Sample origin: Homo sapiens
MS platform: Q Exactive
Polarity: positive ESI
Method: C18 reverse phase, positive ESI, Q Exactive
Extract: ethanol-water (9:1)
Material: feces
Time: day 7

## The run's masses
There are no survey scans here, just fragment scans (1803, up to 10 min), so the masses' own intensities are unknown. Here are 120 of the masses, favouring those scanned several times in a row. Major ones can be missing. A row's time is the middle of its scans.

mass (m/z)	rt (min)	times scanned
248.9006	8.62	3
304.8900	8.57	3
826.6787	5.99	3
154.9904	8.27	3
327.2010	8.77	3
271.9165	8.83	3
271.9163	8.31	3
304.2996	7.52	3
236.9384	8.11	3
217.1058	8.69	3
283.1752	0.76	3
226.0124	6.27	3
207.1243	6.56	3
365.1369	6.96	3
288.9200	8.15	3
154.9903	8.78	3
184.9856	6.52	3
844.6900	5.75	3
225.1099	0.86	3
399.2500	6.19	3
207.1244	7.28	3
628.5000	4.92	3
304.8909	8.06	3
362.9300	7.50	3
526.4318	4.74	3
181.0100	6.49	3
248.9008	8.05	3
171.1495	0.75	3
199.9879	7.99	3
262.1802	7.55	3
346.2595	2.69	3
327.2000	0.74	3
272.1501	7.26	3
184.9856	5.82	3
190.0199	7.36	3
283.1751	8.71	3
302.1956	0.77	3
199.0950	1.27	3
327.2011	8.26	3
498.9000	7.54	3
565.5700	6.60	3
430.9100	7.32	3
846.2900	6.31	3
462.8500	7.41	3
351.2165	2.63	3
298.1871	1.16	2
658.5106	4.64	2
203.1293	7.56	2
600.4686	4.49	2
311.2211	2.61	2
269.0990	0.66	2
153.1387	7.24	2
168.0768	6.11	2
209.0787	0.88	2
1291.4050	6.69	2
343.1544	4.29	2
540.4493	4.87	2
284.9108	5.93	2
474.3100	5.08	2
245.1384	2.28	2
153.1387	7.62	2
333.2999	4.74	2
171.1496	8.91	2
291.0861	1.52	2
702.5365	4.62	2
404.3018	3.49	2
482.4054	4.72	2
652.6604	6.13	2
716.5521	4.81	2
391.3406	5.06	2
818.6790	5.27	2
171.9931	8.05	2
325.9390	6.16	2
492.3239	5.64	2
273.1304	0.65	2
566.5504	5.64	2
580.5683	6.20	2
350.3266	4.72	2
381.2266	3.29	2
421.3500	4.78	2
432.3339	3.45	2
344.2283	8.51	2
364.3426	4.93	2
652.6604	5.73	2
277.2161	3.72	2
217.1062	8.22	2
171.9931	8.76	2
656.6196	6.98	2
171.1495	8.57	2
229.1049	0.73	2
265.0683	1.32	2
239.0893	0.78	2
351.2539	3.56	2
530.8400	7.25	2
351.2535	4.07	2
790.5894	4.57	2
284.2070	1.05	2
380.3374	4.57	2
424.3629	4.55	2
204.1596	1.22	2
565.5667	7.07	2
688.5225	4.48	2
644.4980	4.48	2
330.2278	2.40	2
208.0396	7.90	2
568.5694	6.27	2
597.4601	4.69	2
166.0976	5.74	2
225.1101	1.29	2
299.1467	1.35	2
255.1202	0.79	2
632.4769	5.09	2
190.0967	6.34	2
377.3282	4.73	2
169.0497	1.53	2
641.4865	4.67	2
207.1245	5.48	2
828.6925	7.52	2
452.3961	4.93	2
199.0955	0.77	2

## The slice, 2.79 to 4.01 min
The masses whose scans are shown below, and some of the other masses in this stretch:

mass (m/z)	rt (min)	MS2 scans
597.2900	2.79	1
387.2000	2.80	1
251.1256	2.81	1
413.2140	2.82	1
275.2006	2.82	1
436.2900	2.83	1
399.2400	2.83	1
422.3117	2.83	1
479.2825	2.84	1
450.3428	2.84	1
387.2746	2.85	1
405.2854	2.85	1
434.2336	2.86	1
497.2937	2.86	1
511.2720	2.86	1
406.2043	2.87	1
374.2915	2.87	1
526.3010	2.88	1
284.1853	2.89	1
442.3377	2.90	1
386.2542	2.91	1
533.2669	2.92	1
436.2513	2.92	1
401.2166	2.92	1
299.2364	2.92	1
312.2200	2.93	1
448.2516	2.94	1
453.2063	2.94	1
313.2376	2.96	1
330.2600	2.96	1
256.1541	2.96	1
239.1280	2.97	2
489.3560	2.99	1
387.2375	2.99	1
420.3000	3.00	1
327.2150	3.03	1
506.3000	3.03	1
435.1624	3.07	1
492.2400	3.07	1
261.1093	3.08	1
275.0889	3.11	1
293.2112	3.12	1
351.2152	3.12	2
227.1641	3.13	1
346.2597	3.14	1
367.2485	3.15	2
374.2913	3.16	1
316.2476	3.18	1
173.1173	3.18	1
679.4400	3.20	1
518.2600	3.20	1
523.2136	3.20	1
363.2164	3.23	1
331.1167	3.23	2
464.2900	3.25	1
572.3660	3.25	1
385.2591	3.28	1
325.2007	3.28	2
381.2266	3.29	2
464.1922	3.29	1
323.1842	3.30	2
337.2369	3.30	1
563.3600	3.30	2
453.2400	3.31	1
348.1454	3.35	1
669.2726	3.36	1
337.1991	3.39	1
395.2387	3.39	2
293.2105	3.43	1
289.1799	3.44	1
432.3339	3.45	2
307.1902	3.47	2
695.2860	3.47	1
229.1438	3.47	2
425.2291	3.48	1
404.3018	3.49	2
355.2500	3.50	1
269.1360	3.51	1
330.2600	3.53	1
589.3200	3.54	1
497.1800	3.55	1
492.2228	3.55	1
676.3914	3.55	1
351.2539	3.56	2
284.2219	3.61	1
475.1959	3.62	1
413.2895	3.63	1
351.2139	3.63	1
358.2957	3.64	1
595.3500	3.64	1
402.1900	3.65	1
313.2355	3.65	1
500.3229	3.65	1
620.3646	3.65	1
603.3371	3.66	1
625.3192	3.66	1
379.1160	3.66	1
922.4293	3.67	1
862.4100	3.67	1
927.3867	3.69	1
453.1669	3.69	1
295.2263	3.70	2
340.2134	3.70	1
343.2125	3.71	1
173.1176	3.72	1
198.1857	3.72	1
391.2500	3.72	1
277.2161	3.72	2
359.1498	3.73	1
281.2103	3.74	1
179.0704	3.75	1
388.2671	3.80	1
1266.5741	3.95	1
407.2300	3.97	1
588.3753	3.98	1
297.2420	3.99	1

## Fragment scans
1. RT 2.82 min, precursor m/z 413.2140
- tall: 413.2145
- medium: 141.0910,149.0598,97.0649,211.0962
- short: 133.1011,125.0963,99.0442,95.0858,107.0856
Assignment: C19H34NaO8+; most likely C19H34O8 as [M+Na]+. No structure assigned. This scan alone may not settle the call.
Peaks:
95.0858 C7H11+
97.0649 C6H9O+
99.0442 C5H7O2+
107.0856 C8H11+
125.0963 C8H13O+
133.1011 C10H13+
141.0910 C8H13O2+
149.0598 C9H9O2+
211.0962 C11H15O4+
413.2145 precursor

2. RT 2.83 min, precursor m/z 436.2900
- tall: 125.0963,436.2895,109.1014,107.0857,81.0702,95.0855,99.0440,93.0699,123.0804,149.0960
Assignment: Best ion formula, uncertain: C21H42NO8+.
Peaks:
81.0702 C6H9+
93.0699 C7H9+
95.0855 C7H11+
99.0440 C5H7O2+
107.0857 C8H11+
109.1014 C8H13+
123.0804 C8H11O+
125.0963 C8H13O+
149.0960 C10H13O+
436.2895 precursor

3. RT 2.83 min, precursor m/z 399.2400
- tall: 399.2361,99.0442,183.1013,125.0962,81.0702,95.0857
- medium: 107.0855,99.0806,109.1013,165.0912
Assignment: Best ion formula, uncertain: C21H35O7+. This scan alone may not settle the call.
Peaks:
81.0702 C6H9+
95.0857 C7H11+
99.0442 C5H7O2+
99.0806 C6H11O+
107.0855 C8H11+
109.1013 C8H13+
125.0962 C8H13O+
165.0912 C10H13O2+
183.1013 C10H15O3+
399.2361 precursor

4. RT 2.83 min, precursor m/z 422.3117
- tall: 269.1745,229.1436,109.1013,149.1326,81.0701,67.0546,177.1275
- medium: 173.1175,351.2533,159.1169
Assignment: Best ion formula, uncertain: C21H44NO7+.
Peaks:
67.0546 C5H7+
81.0701 C6H9+
109.1013 C8H13+
149.1326 C11H17+
159.1169 C12H15+
173.1175 C9H17O3+
177.1275 C12H17O+
229.1436 C12H21O4+
351.2533 C21H35O4+

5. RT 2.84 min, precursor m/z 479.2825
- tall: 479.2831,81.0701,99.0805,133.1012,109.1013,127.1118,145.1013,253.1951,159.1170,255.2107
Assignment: Best ion formula, uncertain: C27H43O5S+.
Peaks:
81.0701 C6H9+
99.0805 C6H11O+
109.1013 C8H13+
127.1118 C8H15O+
133.1012 C10H13+
145.1013 C11H13+
159.1170 C12H15+
253.1951 C19H25+
255.2107 C19H27+
479.2831 precursor

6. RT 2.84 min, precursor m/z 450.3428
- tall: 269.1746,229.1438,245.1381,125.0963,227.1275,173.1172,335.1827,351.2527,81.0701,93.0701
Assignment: By mass alone: 93.0701 C7H9+, 81.0701 C6H9+. Tentative formulas, best first: C23H48NO7+ 0.20. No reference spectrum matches.

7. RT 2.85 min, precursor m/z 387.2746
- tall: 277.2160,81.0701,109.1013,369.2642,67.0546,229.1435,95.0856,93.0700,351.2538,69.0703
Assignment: C21H39O6+; most likely C21H38O6 as [M+H]+. No structure assigned.
Peaks:
67.0546 C5H7+
69.0703 C5H9+
81.0701 C6H9+
93.0700 C7H9+
95.0856 C7H11+
109.1013 C8H13+
229.1435 C12H21O4+
277.2160 C18H29O2+
351.2538 C21H35O4+ (2 H2O lost)
369.2642 C21H37O5+ (H2O lost)

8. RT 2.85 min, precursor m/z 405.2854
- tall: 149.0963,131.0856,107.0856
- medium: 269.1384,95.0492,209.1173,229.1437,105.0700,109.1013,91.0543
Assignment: C21H41O7+; most likely C21H40O7 as [M+H]+. No structure assigned.
Peaks:
91.0543 C7H7+
95.0492 C6H7O+
105.0700 C8H9+
107.0856 C8H11+
109.1013 C8H13+
131.0856 C10H11+
149.0963 C10H13O+
209.1173 C12H17O3+
229.1437 C12H21O4+

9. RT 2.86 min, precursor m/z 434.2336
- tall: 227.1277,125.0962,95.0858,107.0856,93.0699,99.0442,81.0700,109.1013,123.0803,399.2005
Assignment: Best ion formula, uncertain: C24H36NO4S+. This scan alone may not settle the call.
Peaks:
81.0700 C6H9+
93.0699 C7H9+
95.0858 C7H11+
99.0442 C5H7O2+
107.0856 C8H11+
109.1013 C8H13+
123.0803 C8H11O+
125.0962 C8H13O+
227.1277 C12H19O4+
399.2005 C24H31O3S+ (H2O + NH3 lost)

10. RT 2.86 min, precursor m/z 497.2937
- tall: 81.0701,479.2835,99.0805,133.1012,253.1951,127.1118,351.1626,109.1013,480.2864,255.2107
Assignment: Neutral losses: H2O to 479.2835. Tentative formulas, best first: C27H45O6S+ 0.65. Assuming C27H45O6S+: assigned ions: 479.2835 C27H43O5S+, 351.1626 C19H27O4S+, 255.2107 C19H27+, 253.1951 C19H25+, 133.1012 C10H13+, 127.1118 C8H15O+, 109.1013 C8H13+, 99.0805 C6H11O+, 81.0701 C6H9+. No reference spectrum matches. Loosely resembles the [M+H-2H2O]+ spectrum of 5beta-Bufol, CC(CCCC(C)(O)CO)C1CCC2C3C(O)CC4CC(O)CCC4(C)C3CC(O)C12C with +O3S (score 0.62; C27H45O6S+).

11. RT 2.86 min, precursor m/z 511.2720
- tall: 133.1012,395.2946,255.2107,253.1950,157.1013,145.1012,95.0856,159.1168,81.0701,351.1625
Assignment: C27H43O7S+; most likely C27H42O7S as [M+H]+. No structure assigned. Class: Steroids and steroid derivatives.
Peaks:
81.0701 C6H9+
95.0856 C7H11+
133.1012 C10H13+
145.1012 C11H13+
157.1013 C12H13+
159.1168 C12H15+
253.1950 C19H25+
255.2107 C19H27+
351.1625 C19H27O4S+

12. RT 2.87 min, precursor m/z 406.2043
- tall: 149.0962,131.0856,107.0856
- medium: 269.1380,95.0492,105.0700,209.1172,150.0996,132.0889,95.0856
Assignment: Best ion formula, uncertain: C18H32NO9+. This scan alone may not settle the call.
Peaks:
95.0492 C6H7O+
95.0856 C7H11+
105.0700 C8H9+
107.0856 C8H11+
131.0856 C10H11+
149.0962 C10H13O+
209.1172 C12H17O3+
269.1380 C14H21O5+

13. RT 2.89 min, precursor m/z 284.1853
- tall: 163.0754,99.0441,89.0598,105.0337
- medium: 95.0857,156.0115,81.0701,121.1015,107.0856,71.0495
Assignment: Best ion formula, uncertain: C15H26NO4+.
Peaks:
71.0495 C4H7O+
81.0701 C6H9+
95.0857 C7H11+
99.0441 C5H7O2+
105.0337 C7H5O+
107.0856 C8H11+
121.1015 C9H13+

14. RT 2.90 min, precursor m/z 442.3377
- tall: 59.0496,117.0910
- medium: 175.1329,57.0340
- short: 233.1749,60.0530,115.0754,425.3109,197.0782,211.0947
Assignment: Likely PPG (7), CC(O)COC(C)COC(C)COC(C)COC(C)COC(C)COC(C)CO (C21H44O8, [M+NH4]+). Class: Organooxygen compounds.
Ranked candidates for C21H44O8 [M+NH4]+:
85% PPG (7), CC(O)COC(C)COC(C)COC(C)COC(C)COC(C)COC(C)CO
3% CC(O)COCC(C)OCC(C)OCC(C)OCC(C)OCC(C)OCC(C)O
12% not listed
Peaks:
57.0340 C3H5O+
59.0496 C3H7O+
117.0910 C6H13O2+
175.1329 C9H19O3+
233.1749 C12H25O4+

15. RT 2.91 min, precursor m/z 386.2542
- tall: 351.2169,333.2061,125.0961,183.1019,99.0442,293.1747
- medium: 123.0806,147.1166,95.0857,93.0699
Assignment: Best ion formula, uncertain: C20H36NO6+.
Peaks:
93.0699 C7H9+
95.0857 C7H11+
99.0442 C5H7O2+
123.0806 C8H11O+
125.0961 C8H13O+
147.1166 C11H15+
183.1019 C10H15O3+
293.1747 C17H25O4+
333.2061 C20H29O4+ (2 H2O + NH3 lost)
351.2169 C20H31O5+ (H2O + NH3 lost)

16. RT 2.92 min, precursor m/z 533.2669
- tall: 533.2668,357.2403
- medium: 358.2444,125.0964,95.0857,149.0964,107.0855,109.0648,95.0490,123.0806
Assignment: By mass alone: 107.0855 C8H11+, 95.0857 C7H11+. Tentative formulas, best first: C28H41N2O6S+ 0.10. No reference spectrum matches.

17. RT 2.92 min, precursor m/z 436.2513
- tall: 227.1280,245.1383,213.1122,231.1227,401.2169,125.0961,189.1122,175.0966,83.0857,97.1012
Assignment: Best ion formula, uncertain: C20H38NO9+.
Peaks:
83.0857 C6H11+
97.1012 C7H13+
125.0961 C8H13O+
175.0966 C8H15O4+
189.1122 C9H17O4+
213.1122 C11H17O4+
227.1280 C12H19O4+
231.1227 C11H19O5+
245.1383 C12H21O5+
401.2169 C20H33O8+ (H2O + NH3 lost)

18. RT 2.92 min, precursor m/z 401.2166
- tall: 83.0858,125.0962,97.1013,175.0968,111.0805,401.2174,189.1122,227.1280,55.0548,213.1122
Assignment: Best ion formula, uncertain: C20H33O8+.
Peaks:
55.0548 C4H7+
83.0858 C6H11+
97.1013 C7H13+
111.0805 C7H11O+
125.0962 C8H13O+
175.0968 C8H15O4+
189.1122 C9H17O4+
213.1122 C11H17O4+
227.1280 C12H19O4+
401.2174 precursor

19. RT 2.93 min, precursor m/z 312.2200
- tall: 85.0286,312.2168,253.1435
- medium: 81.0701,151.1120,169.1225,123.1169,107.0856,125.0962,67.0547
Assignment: Best ion formula, uncertain: C17H30NO4+.
Peaks:
67.0547 C5H7+
81.0701 C6H9+
85.0286 C4H5O2+
107.0856 C8H11+
123.1169 C9H15+
125.0962 C8H13O+
151.1120 C10H15O+
169.1225 C10H17O2+
253.1435 C14H21O4+ (C3H9N lost)
312.2168 precursor

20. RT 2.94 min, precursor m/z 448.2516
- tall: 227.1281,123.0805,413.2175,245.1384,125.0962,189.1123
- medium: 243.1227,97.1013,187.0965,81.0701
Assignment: Best ion formula, uncertain: C21H38NO9+.
Peaks:
81.0701 C6H9+
97.1013 C7H13+
123.0805 C8H11O+
125.0962 C8H13O+
187.0965 C9H15O4+
189.1123 C9H17O4+
227.1281 C12H19O4+
243.1227 C12H19O5+
245.1384 C12H21O5+
413.2175 C21H33O8+ (H2O + NH3 lost)

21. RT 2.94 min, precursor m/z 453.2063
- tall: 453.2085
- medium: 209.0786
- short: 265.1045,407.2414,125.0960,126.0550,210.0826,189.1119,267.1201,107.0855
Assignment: C21H34NaO9+; most likely C21H34O9 as [M+Na]+. No structure assigned.
Peaks:
107.0855 C8H11+
125.0960 C8H13O+
189.1119 C9H17O4+
209.0786 C9H14NaO4+
265.1045 C12H18NaO5+
267.1201 C12H20NaO5+
453.2085 precursor

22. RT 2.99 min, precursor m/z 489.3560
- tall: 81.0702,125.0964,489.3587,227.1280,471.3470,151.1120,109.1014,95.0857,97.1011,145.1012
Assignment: Composition C30H49O5+; not identified further.
Peaks:
81.0702 C6H9+
95.0857 C7H11+
97.1011 C7H13+
109.1014 C8H13+
125.0964 C8H13O+
145.1012 C11H13+
151.1120 C10H15O+
227.1280 C12H19O4+
471.3470 C30H47O4+ (H2O lost)
489.3587 precursor

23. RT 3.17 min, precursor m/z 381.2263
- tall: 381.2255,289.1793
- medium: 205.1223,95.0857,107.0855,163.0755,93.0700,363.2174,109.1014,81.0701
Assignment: Tentatively the lipid MG 18:5;O2 (C21H32O6, [M+H]+). This scan alone may not settle the call.
Peaks:
81.0701 C6H9+
93.0700 C7H9+
95.0857 C7H11+
107.0855 C8H11+
109.1014 C8H13+
163.0755 C10H11O2+
205.1223 C13H17O2+
289.1793 C18H25O3+ (C3H8O3 lost)
363.2174 C21H31O5+ (H2O lost)
381.2255 precursor

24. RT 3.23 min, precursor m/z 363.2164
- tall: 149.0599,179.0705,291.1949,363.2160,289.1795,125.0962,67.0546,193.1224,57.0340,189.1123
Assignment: Elutes with scan 23, and the two masses fit one molecule, C21H32O6, as [M+H]+ there and [M+H-H2O]+ here. So this ion is probably C21H31O5+.
Peaks:
57.0340 C3H5O+
67.0546 C5H7+
125.0962 C8H13O+
149.0599 C9H9O2+
179.0705 C10H11O3+
189.1123 C9H17O4+
193.1224 C12H17O2+
289.1795 C18H25O3+ (C3H6O2 lost)
291.1949 C18H27O3+ (C3H4O2 lost)
363.2160 precursor

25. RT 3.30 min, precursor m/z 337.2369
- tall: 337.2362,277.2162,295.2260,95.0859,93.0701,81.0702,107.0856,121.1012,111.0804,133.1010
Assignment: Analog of FA 18:3;O; mass difference +42.0106, +C2H2O. That gives C20H32O4 ([M+H]+). The link is tentative.
Peaks:
81.0702 C6H9+
93.0701 C7H9+
95.0859 C7H11+
107.0856 C8H11+
111.0804 C7H11O+
121.1012 C9H13+
133.1010 C10H13+
277.2162 C18H29O2+ (C2H4O2 lost)
337.2362 precursor

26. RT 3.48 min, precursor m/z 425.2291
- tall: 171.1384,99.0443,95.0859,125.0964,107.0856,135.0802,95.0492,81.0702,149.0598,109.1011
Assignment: C21H38KO6+; most likely C21H38O6 as [M+K]+. No structure assigned. Another ion of the same compound would help confirm this.
Peaks:
81.0702 C6H9+
95.0492 C6H7O+
95.0859 C7H11+
99.0443 C5H7O2+
107.0856 C8H11+
109.1011 C8H13+
125.0964 C8H13O+
135.0802 C9H11O+
149.0598 C9H9O2+
171.1384 C10H19O2+

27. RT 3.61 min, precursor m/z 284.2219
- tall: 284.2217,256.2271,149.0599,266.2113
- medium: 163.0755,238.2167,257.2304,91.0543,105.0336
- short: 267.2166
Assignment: Composition C16H30NO3+; not identified further.
Peaks:
91.0543 C7H7+
105.0336 C7H5O+
149.0599 C9H9O2+
238.2167 C15H28NO+ (CH2O2 lost)
256.2271 C15H30NO2+ (CO lost)
266.2113 C16H28NO2+ (H2O lost)
284.2217 precursor

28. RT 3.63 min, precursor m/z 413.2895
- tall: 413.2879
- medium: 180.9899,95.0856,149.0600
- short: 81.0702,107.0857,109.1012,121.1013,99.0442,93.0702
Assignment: Best ion formula, uncertain: C23H41O6+. This scan alone may not settle the call.
Peaks:
81.0702 C6H9+
93.0702 C7H9+
95.0856 C7H11+
99.0442 C5H7O2+
107.0857 C8H11+
109.1012 C8H13+
121.1013 C9H13+
149.0600 C9H9O2+
413.2879 precursor

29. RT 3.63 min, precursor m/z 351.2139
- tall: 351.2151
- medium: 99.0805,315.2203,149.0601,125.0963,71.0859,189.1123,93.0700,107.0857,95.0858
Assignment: Best ion formula, uncertain: C20H31O5+. This scan alone may not settle the call.
Peaks:
71.0859 C5H11+
93.0700 C7H9+
95.0858 C7H11+
99.0805 C6H11O+
107.0857 C8H11+
125.0963 C8H13O+
149.0601 C9H9O2+
189.1123 C9H17O4+
351.2151 precursor

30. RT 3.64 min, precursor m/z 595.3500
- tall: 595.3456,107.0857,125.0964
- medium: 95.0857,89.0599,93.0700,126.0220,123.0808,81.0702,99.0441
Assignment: Best ion formula, uncertain: C32H51O10+. This scan alone may not settle the call.
Peaks:
81.0702 C6H9+
89.0599 C4H9O2+
93.0700 C7H9+
95.0857 C7H11+
99.0441 C5H7O2+
107.0857 C8H11+
123.0808 C8H11O+
125.0964 C8H13O+
595.3456 precursor

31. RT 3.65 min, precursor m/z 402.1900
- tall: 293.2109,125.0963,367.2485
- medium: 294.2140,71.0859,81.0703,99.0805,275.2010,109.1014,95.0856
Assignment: By mass alone: 109.1014 C8H13+, 95.0856 C7H11+, 81.0703 C6H9+, 71.0859 C5H11+. No formula scored well. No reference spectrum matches.

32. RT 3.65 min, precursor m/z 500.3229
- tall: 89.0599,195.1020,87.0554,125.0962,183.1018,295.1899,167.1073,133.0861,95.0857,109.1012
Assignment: Best ion formula, uncertain: C26H46NO8+. Another ion of the same compound would help confirm this.
Peaks:
89.0599 C4H9O2+
95.0857 C7H11+
109.1012 C8H13+
125.0962 C8H13O+
133.0861 C6H13O3+
167.1073 C10H15O2+
183.1018 C10H15O3+
195.1020 C11H15O3+
295.1899 C17H27O4+

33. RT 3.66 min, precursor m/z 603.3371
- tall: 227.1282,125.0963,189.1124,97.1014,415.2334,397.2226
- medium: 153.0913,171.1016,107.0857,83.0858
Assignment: Best ion formula, uncertain: C30H51O12+.
Peaks:
83.0858 C6H11+
97.1014 C7H13+
107.0857 C8H11+
125.0963 C8H13O+
153.0913 C9H13O2+
171.1016 C9H15O3+
189.1124 C9H17O4+
227.1282 C12H19O4+
397.2226 C21H33O7+
415.2334 C21H35O8+

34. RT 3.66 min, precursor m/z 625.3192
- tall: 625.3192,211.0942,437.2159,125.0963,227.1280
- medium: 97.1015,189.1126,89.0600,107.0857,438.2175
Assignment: Best ion formula, uncertain: C30H50NaO12+.
Peaks:
89.0600 C4H9O2+
97.1015 C7H13+
107.0857 C8H11+
125.0963 C8H13O+
189.1126 C9H17O4+
211.0942 C9H16NaO4+
227.1280 C12H19O4+
625.3192 precursor

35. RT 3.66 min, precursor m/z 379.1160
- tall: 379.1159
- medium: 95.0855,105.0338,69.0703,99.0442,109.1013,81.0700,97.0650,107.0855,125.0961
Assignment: C20H20NaO6+; most likely C20H20O6 as [M+Na]+. No structure assigned. This scan alone may not settle the call.
Ranked candidates for C20H20O6 [M+Na]+:
12% Pluviatilol, COc1cc(C2OCC3C(c4ccc5c(c4)OCO5)OCC23)ccc1O
88% not listed
Peaks:
69.0703 C5H9+
81.0700 C6H9+
95.0855 C7H11+
97.0650 C6H9O+
99.0442 C5H7O2+
105.0338 C7H5O+
107.0855 C8H11+
109.1013 C8H13+
125.0961 C8H13O+
379.1159 precursor

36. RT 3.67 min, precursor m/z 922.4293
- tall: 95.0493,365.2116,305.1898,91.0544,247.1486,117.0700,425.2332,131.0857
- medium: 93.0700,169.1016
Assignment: By mass alone: 169.1016 C13H13+, 131.0857 C10H11+, 117.0700 C9H9+, 93.0700 C7H9+, 91.0544 C7H7+. Commonly read as 91.0544 (benzyl or tropylium), though other structures fit. No formula scored well. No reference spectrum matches.

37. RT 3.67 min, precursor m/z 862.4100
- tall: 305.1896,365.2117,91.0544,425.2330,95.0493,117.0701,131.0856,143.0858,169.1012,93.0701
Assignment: By mass alone: 169.1012 C13H13+, 143.0858 C11H11+, 131.0856 C10H11+, 117.0701 C9H9+, 93.0701 C7H9+, 91.0544 C7H7+. Commonly read as 91.0544 (benzyl or tropylium), though other structures fit. No formula scored well. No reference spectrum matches.

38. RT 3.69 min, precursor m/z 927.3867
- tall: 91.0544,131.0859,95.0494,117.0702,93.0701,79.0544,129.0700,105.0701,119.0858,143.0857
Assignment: By mass alone: 143.0857 C11H11+, 131.0859 C10H11+, 129.0700 C10H9+, 119.0858 C9H11+, 117.0702 C9H9+, 105.0701 C8H9+, 93.0701 C7H9+, 91.0544 C7H7+, 79.0544 C6H7+. Commonly read as 91.0544 (benzyl or tropylium), though other structures fit. No formula scored well. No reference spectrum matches.

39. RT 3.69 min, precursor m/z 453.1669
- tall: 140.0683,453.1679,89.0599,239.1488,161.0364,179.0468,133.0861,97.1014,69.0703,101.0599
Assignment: By mass alone: 97.1014 C7H13+, 89.0599 C4H9O2+, 69.0703 C5H9+. Commonly read as 89.0599 (polyethylene glycol unit), though other structures fit. No formula scored well. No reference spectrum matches.

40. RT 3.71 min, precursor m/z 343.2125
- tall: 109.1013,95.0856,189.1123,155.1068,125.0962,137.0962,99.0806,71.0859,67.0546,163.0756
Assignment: C18H31O6+; most likely C18H30O6 as [M+H]+. No structure assigned.
Peaks:
67.0546 C5H7+
71.0859 C5H11+
95.0856 C7H11+
99.0806 C6H11O+
109.1013 C8H13+
125.0962 C8H13O+
137.0962 C9H13O+
155.1068 C9H15O2+
163.0756 C10H11O2+
189.1123 C9H17O4+

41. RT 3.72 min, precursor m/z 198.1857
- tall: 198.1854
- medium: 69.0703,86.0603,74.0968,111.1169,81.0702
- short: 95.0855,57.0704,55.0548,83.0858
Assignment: C12H24NO+; most likely C12H23NO as [M+H]+. No structure assigned.
Peaks:
55.0548 C4H7+
57.0704 C4H9+
69.0703 C5H9+
74.0968 C4H12N+
81.0702 C6H9+
83.0858 C6H11+
86.0603 C4H8NO+
95.0855 C7H11+
111.1169 C8H15+ (C4H9NO lost)
198.1854 precursor

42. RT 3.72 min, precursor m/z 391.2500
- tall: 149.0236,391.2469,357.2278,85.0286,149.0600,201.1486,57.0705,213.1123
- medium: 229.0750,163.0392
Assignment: By mass alone: 85.0286 C4H5O2+, 57.0705 C4H9+. No formula scored well. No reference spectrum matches.

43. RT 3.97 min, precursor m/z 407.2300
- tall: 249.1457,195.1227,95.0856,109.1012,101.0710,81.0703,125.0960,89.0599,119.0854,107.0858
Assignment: By mass alone: 119.0854 C9H11+, 109.1012 C8H13+, 107.0858 C8H11+, 101.0710 C4H9N2O+, 95.0856 C7H11+, 89.0599 C4H9O2+, 81.0703 C6H9+. Commonly read as 89.0599 (polyethylene glycol unit), though other structures fit. No formula scored well. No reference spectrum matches.

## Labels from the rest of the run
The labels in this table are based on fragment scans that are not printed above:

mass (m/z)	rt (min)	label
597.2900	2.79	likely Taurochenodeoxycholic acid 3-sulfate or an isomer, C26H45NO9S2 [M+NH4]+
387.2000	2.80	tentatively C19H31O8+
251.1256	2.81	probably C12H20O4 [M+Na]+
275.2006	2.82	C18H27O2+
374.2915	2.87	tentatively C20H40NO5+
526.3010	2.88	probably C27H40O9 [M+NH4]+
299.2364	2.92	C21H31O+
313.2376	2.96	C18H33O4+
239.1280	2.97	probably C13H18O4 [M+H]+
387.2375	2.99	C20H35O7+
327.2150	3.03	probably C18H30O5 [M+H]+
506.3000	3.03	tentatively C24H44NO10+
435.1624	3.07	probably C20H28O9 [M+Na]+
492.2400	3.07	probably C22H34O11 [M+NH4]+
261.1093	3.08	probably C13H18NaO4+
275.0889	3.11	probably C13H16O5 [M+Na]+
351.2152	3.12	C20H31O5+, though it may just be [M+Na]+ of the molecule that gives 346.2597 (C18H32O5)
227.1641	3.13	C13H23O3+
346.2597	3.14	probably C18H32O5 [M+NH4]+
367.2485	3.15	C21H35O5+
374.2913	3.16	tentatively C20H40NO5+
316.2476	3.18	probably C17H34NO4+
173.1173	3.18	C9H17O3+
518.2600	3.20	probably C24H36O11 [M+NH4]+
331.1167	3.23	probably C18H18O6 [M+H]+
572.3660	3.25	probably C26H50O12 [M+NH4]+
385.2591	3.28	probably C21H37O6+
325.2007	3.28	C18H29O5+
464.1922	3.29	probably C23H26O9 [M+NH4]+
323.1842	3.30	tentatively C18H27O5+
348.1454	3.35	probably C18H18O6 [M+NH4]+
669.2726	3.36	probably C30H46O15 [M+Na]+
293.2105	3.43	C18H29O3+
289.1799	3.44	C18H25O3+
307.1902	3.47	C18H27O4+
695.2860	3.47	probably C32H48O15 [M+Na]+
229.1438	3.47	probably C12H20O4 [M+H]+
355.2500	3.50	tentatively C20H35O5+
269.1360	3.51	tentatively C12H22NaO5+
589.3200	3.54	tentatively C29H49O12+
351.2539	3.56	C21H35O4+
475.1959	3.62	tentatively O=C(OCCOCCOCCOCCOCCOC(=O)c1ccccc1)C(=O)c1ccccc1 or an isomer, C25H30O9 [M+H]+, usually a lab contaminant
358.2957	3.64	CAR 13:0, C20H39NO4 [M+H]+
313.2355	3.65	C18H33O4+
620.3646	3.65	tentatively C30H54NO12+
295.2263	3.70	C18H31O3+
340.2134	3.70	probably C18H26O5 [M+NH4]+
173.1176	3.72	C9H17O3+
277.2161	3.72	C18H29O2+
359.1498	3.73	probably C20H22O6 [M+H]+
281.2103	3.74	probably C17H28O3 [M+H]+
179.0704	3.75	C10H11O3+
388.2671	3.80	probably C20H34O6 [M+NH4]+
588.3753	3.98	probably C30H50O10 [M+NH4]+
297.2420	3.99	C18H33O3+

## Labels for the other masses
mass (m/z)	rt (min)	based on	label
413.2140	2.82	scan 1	probably C19H34O8 [M+Na]+
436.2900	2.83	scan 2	tentatively C21H42NO8+
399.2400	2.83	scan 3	tentatively C21H35O7+
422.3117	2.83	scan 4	tentatively C21H44NO7+
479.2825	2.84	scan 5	tentatively C27H43O5S+
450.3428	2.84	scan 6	not assigned
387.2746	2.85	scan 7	probably C21H38O6 [M+H]+
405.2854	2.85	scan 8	probably C21H40O7 [M+H]+
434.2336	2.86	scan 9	tentatively C24H36NO4S+
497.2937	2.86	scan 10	not assigned
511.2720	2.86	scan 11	probably C27H42O7S [M+H]+
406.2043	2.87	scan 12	tentatively C18H32NO9+
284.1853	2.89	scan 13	tentatively C15H26NO4+
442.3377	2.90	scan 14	likely PPG (7), C21H44O8 [M+NH4]+, usually a lab contaminant
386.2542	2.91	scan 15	tentatively C20H36NO6+
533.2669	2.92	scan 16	not assigned
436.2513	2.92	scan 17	tentatively C20H38NO9+
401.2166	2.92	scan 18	tentatively C20H33O8+
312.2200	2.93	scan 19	tentatively C17H30NO4+
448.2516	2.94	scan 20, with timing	probably [M+NH4]+ of the molecule that gives 453.2063 (C21H34O9)
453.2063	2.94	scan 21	probably C21H34O9 [M+Na]+
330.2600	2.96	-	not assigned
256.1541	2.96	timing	probably [M+NH4]+ of the molecule that gives 239.1280 (C13H18O4)
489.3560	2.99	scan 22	C30H49O5+
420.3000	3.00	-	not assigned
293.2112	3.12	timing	probably [M+H-2H2O]+ of the molecule that gives 346.2597 (C18H32O5)
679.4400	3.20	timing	probably [2M+Na]+ of the molecule that gives 346.2597 (C18H32O5)
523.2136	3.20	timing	probably [M+Na]+ of the molecule that gives 518.2600 (C24H36O11)
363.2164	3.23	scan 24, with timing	probably [M+H-H2O]+ of the molecule that gives 381.2266 (tentatively MG 18:5;O2)
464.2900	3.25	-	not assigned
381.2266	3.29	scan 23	tentatively MG 18:5;O2, C21H32O6 [M+H]+
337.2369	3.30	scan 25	probably C20H32O4 [M+H]+
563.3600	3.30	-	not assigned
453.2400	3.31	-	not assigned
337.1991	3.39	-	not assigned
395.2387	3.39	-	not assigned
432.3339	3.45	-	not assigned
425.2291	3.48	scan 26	probably C21H38O6 [M+K]+
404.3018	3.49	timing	probably [M+NH4]+ of the molecule that gives 425.2291 (C21H38O6)
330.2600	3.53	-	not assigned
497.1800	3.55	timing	probably [M+Na]+ of the molecule that gives 475.1959 (C25H30O9), usually a lab contaminant
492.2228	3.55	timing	probably [M+NH4]+ of the molecule that gives 475.1959 (C25H30O9), usually a lab contaminant
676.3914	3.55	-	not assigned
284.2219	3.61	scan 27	C16H30NO3+
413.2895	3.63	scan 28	tentatively C23H41O6+
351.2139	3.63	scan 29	tentatively C20H31O5+
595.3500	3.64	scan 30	tentatively C32H51O10+
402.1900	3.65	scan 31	not assigned
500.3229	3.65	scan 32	tentatively C26H46NO8+
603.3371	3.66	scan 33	tentatively C30H51O12+
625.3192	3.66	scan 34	tentatively C30H50NaO12+
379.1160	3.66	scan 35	probably C20H20O6 [M+Na]+
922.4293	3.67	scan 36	not assigned
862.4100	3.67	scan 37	not assigned
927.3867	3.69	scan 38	not assigned
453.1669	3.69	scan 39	not assigned
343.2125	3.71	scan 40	probably C18H30O6 [M+H]+
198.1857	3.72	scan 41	probably C12H23NO [M+H]+
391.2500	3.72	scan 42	not assigned
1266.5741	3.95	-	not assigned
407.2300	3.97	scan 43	not assigned

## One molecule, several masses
- At 2.94 min, 2 masses probably come from one molecule, C21H34O9: 453.2063 [M+Na]+ and 448.2516 [M+NH4]+.
- At 2.97 min, 2 masses probably come from one molecule, C13H18O4: 239.1280 [M+H]+ and 256.1541 [M+NH4]+.
- At 3.14 min, 3 masses probably come from one molecule, C18H32O5: 346.2597 [M+NH4]+, 293.2112 [M+H-2H2O]+ and 679.4400 [2M+Na]+.
- At 3.20 min, 2 masses probably come from one molecule, C24H36O11: 518.2600 [M+NH4]+ and 523.2136 [M+Na]+.
- At 3.29 min, 2 masses probably come from one molecule, tentatively MG 18:5;O2 (C21H32O6): 381.2266 [M+H]+ and 363.2164 [M+H-H2O]+.
- At 3.48 min, 2 masses probably come from one molecule, C21H38O6: 425.2291 [M+K]+ and 404.3018 [M+NH4]+.
- At 3.62 min, 3 masses probably come from one molecule, tentatively O=C(OCCOCCOCCOCCOCCOC(=O)c1ccccc1)C(=O)c1ccccc1 or an isomer (C25H30O9), usually a lab contaminant: 475.1959 [M+H]+, 497.1800 [M+Na]+ and 492.2228 [M+NH4]+.